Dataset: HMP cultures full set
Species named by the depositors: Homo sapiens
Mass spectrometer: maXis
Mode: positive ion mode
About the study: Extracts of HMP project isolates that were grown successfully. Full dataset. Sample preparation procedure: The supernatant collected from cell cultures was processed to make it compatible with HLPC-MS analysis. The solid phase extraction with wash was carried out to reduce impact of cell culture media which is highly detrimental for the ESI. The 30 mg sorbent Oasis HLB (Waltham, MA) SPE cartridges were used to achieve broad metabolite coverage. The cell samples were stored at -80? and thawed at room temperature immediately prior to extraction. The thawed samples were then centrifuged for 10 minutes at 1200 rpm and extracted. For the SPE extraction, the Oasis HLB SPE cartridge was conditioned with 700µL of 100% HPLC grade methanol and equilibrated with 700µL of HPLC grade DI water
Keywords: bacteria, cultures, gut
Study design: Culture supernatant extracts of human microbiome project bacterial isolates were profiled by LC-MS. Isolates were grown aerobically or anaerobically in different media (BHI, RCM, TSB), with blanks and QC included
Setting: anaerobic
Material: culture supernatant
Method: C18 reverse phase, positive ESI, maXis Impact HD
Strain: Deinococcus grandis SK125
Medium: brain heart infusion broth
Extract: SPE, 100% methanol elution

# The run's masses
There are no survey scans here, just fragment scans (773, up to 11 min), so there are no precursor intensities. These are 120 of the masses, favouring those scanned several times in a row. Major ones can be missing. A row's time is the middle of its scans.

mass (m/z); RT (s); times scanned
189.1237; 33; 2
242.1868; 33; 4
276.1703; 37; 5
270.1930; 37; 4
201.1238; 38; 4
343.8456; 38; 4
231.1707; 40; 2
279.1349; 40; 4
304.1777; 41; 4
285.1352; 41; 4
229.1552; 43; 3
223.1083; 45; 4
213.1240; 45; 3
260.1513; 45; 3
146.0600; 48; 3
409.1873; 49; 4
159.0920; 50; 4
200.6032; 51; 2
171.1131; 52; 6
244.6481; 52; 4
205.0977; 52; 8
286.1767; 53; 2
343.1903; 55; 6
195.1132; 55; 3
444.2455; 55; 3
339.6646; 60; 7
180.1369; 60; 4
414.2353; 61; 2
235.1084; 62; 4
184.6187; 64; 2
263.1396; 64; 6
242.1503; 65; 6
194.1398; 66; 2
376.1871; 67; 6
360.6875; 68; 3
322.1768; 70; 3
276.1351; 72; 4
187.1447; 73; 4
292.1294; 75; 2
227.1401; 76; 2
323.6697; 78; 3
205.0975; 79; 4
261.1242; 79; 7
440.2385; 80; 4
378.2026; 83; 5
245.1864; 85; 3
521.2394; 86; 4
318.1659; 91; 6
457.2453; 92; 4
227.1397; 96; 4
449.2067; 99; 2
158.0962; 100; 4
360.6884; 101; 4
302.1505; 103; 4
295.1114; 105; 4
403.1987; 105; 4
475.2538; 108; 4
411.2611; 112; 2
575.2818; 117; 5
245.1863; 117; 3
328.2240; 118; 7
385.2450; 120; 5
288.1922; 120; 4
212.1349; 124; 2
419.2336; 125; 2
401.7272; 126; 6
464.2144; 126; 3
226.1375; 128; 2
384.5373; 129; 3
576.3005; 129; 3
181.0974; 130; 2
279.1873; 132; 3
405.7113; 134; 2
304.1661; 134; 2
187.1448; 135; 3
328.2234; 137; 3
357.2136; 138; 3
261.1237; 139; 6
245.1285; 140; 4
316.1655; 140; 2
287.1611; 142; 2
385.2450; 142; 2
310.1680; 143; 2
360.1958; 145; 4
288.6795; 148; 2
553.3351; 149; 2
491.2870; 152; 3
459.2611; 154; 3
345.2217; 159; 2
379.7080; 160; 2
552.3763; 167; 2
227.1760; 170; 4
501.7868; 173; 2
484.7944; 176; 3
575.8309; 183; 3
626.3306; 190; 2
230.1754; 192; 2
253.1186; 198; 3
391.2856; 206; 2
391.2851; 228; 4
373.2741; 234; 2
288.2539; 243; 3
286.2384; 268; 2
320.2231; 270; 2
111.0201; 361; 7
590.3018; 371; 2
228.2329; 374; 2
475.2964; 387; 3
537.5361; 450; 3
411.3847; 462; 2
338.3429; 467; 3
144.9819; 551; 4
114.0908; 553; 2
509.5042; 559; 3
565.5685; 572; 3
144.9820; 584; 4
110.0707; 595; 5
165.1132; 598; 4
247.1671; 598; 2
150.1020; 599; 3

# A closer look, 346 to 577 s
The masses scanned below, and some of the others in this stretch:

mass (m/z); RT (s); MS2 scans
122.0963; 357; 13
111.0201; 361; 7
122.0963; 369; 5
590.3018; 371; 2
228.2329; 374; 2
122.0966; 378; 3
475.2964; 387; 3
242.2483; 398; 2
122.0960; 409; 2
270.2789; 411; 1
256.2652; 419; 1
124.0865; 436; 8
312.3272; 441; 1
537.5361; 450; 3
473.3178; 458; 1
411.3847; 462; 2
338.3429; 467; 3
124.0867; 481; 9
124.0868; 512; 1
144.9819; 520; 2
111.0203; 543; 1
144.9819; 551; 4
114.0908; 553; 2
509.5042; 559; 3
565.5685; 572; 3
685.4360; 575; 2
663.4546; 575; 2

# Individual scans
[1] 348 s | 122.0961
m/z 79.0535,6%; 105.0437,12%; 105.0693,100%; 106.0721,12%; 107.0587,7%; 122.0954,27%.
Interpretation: The ion is C8H12N+. Confidence 1.00. Class: Benzene and substituted derivatives.
Peak assignments:
- 122.0954 precursor
- 105.0693 C8H9+
- 79.0535 C6H7+

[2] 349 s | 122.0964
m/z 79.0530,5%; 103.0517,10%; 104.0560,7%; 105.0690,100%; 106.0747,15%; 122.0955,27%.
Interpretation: The ion is C8H12N+. Confidence 1.00. Class: Benzene and substituted derivatives.
Peak assignments:
- 122.0955 precursor
- 105.0690 C8H9+
- 79.0530 C6H7+

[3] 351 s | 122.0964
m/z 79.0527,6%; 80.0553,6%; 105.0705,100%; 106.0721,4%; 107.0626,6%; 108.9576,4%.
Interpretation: The ion is C8H12N+. Confidence 1.00. Class: Benzene and substituted derivatives.
Peak assignments:
- 105.0705 C8H9+
- 79.0527 C6H7+

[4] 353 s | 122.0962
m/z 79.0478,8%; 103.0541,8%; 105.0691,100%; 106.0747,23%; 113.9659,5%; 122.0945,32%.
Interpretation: The ion is C8H12N+. Confidence 1.00. Class: Benzene and substituted derivatives.
Peak assignments:
- 105.0691 C8H9+

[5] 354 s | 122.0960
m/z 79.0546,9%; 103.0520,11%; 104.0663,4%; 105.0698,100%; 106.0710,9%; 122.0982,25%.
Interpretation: The ion is C8H12N+. Confidence 0.92.
Peak assignments:
- 105.0698 C8H9+
- 79.0546 C6H7+

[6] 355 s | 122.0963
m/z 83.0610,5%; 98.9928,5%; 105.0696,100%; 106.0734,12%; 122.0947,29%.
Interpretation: The ion is C8H12N+. Confidence 0.92.
Peak assignments:
- 122.0947 precursor
- 105.0696 C8H9+

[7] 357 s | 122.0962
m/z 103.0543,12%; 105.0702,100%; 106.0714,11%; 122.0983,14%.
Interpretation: The ion is C8H12N+. Confidence 1.00. Class: Benzene and substituted derivatives.
Peak assignments:
- 105.0702 C8H9+

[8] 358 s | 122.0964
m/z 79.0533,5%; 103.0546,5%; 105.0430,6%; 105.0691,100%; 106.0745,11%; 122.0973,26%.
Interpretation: The ion is C8H12N+. Confidence 1.00. Class: Benzene and substituted derivatives.
Peak assignments:
- 122.0973 precursor
- 105.0691 C8H9+
- 79.0533 C6H7+

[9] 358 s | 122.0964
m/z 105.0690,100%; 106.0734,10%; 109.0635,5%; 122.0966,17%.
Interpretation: The ion is C8H12N+. Confidence 1.00. Class: Benzene and substituted derivatives.
Peak assignments:
- 122.0966 precursor
- 105.0690 C8H9+

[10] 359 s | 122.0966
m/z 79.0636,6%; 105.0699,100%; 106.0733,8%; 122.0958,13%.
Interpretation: The ion is C8H12N+. Confidence 1.00.
Peak assignments:
- 122.0958 precursor
- 105.0699 C8H9+

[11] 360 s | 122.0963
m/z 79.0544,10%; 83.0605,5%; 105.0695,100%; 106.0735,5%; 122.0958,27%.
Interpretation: The ion is C8H12N+. Confidence 1.00. Class: Benzene and substituted derivatives.
Peak assignments:
- 122.0958 precursor
- 105.0695 C8H9+
- 79.0544 C6H7+

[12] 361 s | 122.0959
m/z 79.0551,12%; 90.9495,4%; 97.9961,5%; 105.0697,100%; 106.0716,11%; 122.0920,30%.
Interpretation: The ion is C8H12N+. Confidence 1.00. Class: Benzene and substituted derivatives.
Peak assignments:
- 105.0697 C8H9+
- 79.0551 C6H7+

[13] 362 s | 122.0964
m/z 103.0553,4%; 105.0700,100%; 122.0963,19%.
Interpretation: The ion is C8H12N+. Confidence 0.92.
Peak assignments:
- 122.0963 precursor
- 105.0700 C8H9+

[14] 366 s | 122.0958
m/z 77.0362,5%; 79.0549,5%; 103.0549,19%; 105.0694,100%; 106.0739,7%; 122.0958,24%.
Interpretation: The ion is C8H12N+. Confidence 1.00. Class: Benzene and substituted derivatives.
Peak assignments:
- 122.0958 precursor
- 105.0694 C8H9+
- 79.0549 C6H7+

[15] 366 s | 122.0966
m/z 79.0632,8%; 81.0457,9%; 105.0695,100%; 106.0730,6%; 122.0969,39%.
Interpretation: The ion is C8H12N+. Confidence 1.00. Class: Benzene and substituted derivatives.
Peak assignments:
- 122.0969 precursor
- 105.0695 C8H9+

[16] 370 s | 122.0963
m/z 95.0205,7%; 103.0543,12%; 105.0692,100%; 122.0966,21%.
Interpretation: The ion is C8H12N+. Confidence 1.00.
Peak assignments:
- 122.0966 precursor
- 105.0692 C8H9+

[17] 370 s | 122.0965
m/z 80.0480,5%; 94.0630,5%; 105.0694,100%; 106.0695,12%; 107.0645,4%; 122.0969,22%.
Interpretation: The ion is C8H12N+. Confidence 1.00. Class: Benzene and substituted derivatives.
Peak assignments:
- 122.0969 precursor
- 105.0694 C8H9+
- 80.0480 C5H6N+

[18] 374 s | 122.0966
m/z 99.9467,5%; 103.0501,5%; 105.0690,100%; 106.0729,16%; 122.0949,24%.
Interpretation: The ion is C8H12N+. Confidence 1.00. Class: Benzene and substituted derivatives.
Peak assignments:
- 122.0949 precursor
- 105.0690 C8H9+

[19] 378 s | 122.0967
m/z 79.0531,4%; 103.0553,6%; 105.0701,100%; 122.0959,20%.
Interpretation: The ion is C8H12N+. Confidence 1.00. Class: Benzene and substituted derivatives.
Peak assignments:
- 122.0959 precursor
- 105.0701 C8H9+
- 79.0531 C6H7+

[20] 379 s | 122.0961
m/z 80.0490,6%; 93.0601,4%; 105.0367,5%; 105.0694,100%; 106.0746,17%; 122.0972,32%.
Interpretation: The ion is C8H12N+. Confidence 1.00. Class: Benzene and substituted derivatives.
Peak assignments:
- 122.0972 precursor
- 105.0694 C8H9+
- 80.0490 C5H6N+

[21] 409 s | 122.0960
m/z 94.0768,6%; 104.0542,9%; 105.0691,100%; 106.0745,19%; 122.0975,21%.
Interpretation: The ion is C8H12N+. Confidence 1.00.
Peak assignments:
- 122.0975 precursor
- 105.0691 C8H9+

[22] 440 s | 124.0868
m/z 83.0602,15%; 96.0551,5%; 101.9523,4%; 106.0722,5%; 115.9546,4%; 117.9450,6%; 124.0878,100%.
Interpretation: The ion is C6H10N3+. Confidence 1.00.
Peak assignments:
- 124.0878 precursor
- 96.0551 C4H6N3+
- 83.0602 C4H7N2+

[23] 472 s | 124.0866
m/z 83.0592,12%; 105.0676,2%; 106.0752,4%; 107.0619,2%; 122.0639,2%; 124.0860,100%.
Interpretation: The ion is C6H10N3+. Confidence 1.00.
Peak assignments:
- 124.0860 precursor
- 83.0592 C4H7N2+

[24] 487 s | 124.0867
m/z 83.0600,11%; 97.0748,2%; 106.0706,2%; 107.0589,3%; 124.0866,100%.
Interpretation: The ion is C6H10N3+. Confidence 1.00.
Peak assignments:
- 124.0866 precursor
- 107.0589 C6H7N2+
- 97.0748 C5H9N2+
- 83.0600 C4H7N2+

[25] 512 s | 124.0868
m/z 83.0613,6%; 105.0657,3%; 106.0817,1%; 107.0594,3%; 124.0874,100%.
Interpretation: The ion is C6H10N3+. Confidence 1.00.
Peak assignments:
- 124.0874 precursor
- 107.0594 C6H7N2+
- 83.0613 C4H7N2+

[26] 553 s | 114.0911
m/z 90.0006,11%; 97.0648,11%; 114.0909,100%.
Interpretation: The ion is C6H12NO+. Confidence 0.98.
Peak assignments:
- 114.0909 precursor
- 97.0648 C6H9O+

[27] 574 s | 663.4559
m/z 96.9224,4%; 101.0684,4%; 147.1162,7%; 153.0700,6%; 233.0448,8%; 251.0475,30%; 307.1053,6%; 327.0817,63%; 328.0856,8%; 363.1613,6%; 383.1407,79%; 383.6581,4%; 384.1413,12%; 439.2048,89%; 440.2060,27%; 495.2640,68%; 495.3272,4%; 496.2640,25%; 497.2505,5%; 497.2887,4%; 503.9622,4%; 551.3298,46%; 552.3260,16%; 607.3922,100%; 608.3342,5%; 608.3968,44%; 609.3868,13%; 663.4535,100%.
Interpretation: Tentative: Tris(2,4-di-tert-butylphenyl)phosphate (C42H63O4P, [M+H]+), CC(C)(C)c1ccc(OP(=O)(Oc2ccc(C(C)(C)C)cc2C(C)(C)C)Oc2ccc(C(C)(C)C)cc2C(C)(C)C)c(C(C)(C)C)c1, or a close isomer. Belongs to Organic acids and derivatives / Organic phosphoric acids and derivatives.
Peak assignments:
- 663.4535 precursor
- 607.3922 C38H56O4P+
- 551.3298 C34H48O4P+
- 495.2640 C30H40O4P+
- 439.2048 C26H32O4P+
- 383.1407 C22H24O4P+

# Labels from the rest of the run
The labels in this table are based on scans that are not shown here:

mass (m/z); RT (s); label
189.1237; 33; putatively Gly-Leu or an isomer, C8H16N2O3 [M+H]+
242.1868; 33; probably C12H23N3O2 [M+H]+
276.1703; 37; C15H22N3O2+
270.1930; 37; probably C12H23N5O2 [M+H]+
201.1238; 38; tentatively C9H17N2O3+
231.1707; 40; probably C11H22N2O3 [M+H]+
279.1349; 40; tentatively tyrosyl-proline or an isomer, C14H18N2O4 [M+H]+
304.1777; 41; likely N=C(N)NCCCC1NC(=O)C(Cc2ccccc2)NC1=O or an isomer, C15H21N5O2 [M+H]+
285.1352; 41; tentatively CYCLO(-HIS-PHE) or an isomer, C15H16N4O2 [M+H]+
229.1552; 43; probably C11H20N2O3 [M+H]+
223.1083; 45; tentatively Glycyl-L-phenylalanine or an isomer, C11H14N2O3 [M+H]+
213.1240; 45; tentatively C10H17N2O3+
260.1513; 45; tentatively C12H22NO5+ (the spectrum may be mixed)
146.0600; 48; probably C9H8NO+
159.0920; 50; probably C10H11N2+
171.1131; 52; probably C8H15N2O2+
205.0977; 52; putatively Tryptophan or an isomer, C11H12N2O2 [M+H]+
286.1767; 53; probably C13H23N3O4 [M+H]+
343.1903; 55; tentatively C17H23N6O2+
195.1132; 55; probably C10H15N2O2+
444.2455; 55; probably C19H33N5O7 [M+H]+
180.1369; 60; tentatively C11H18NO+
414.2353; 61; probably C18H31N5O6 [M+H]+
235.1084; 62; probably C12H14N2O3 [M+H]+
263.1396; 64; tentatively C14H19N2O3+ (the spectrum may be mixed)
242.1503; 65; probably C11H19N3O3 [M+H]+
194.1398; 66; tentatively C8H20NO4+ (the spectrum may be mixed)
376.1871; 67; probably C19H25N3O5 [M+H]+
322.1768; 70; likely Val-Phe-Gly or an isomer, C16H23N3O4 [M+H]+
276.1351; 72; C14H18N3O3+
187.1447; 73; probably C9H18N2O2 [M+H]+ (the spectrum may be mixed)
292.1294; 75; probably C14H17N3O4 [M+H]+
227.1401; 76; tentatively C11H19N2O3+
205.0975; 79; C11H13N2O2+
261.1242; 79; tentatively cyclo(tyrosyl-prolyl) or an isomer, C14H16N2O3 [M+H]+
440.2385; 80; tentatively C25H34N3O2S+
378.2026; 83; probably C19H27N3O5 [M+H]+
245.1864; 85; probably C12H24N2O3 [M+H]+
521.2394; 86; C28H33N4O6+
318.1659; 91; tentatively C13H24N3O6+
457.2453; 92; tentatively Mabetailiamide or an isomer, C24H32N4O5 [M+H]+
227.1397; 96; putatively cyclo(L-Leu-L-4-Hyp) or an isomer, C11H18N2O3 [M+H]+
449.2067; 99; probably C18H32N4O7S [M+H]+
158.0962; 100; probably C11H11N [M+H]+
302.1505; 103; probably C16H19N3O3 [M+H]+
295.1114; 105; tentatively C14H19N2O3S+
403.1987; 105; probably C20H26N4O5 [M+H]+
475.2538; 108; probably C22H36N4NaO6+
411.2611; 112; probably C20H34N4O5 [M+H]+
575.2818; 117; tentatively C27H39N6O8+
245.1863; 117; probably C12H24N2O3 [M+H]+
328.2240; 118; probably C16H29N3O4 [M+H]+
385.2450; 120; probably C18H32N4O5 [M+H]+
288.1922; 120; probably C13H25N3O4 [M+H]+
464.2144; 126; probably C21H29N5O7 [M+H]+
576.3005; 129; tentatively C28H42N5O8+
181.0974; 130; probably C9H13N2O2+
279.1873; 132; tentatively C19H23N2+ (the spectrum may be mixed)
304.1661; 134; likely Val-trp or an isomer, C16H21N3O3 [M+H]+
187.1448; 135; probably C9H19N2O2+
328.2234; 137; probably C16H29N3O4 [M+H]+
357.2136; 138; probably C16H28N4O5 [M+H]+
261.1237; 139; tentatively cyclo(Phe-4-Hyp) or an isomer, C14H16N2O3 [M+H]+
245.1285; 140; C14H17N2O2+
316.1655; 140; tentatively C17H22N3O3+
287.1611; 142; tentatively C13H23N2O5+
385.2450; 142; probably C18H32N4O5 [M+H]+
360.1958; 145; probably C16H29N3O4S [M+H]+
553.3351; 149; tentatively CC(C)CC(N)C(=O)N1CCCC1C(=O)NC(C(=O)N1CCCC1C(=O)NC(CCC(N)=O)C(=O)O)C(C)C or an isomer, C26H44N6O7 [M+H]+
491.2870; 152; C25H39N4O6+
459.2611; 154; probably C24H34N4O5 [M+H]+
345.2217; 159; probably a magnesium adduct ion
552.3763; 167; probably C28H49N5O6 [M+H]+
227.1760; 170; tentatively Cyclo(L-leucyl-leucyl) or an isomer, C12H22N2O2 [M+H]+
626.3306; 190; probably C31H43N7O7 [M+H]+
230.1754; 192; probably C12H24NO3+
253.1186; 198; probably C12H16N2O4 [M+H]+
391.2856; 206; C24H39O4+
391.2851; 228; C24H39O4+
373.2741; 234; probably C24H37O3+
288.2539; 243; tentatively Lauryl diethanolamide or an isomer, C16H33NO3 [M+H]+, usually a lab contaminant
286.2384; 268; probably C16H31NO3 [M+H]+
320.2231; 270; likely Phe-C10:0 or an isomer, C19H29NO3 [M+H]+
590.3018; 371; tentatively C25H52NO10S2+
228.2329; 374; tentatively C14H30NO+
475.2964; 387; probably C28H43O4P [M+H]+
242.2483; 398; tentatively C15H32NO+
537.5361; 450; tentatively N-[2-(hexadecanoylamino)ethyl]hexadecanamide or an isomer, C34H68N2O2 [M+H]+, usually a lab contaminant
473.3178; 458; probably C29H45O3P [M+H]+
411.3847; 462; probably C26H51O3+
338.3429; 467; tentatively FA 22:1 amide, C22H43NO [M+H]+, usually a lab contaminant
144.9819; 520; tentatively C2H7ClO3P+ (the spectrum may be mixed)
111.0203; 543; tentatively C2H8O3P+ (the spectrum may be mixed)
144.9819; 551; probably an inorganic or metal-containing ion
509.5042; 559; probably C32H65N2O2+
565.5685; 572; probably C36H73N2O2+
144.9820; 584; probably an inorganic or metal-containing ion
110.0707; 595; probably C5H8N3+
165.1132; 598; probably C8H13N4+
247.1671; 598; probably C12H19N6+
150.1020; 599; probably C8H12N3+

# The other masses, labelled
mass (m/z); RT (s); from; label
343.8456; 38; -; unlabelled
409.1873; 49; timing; probably [2M+H]+ of the molecule that gives 205.0977 (putatively Tryptophan or an isomer)
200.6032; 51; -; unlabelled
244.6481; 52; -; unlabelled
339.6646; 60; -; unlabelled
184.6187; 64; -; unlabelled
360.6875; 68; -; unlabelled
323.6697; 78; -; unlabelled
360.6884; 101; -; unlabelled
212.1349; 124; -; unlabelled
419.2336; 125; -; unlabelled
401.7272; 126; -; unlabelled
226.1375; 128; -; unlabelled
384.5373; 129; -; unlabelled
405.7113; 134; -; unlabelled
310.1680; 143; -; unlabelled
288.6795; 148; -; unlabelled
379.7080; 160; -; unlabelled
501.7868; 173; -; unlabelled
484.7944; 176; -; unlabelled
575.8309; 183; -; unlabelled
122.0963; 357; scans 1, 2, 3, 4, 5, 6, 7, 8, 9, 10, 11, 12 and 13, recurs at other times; C8H12N+ (perhaps background, or a peak's tail)
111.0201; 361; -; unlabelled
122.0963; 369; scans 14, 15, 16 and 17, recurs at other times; C8H12N+ (perhaps background, or a peak's tail)
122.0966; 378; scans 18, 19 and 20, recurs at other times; C8H12N+ (perhaps background, or a peak's tail)
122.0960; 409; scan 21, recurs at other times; C8H12N+ (perhaps background, or a peak's tail)
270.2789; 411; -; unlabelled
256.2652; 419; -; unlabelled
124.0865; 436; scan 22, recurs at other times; C6H10N3+ (perhaps background, or a peak's tail)
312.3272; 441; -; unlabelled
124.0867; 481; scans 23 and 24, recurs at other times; C6H10N3+ (perhaps background, or a peak's tail)
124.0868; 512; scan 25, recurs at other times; C6H10N3+ (perhaps background, or a peak's tail)
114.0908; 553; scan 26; C6H12NO+
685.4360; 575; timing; probably [M+Na]+ of the molecule that gives 663.4546 (tentatively Tris(2,4-di-tert-butylphenyl)phosphate or an isomer), usually a lab contaminant
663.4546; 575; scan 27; tentatively Tris(2,4-di-tert-butylphenyl)phosphate or an isomer, C42H63O4P [M+H]+, usually a lab contaminant

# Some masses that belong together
- At 52 s, 2 masses probably come from one molecule, putatively Tryptophan or an isomer (C11H12N2O2): 205.0977 [M+H]+ and 409.1873 [2M+H]+.
- At 575 s, 2 masses probably come from one molecule, tentatively Tris(2,4-di-tert-butylphenyl)phosphate or an isomer (C42H63O4P), usually a lab contaminant: 663.4546 [M+H]+ and 685.4360 [M+Na]+.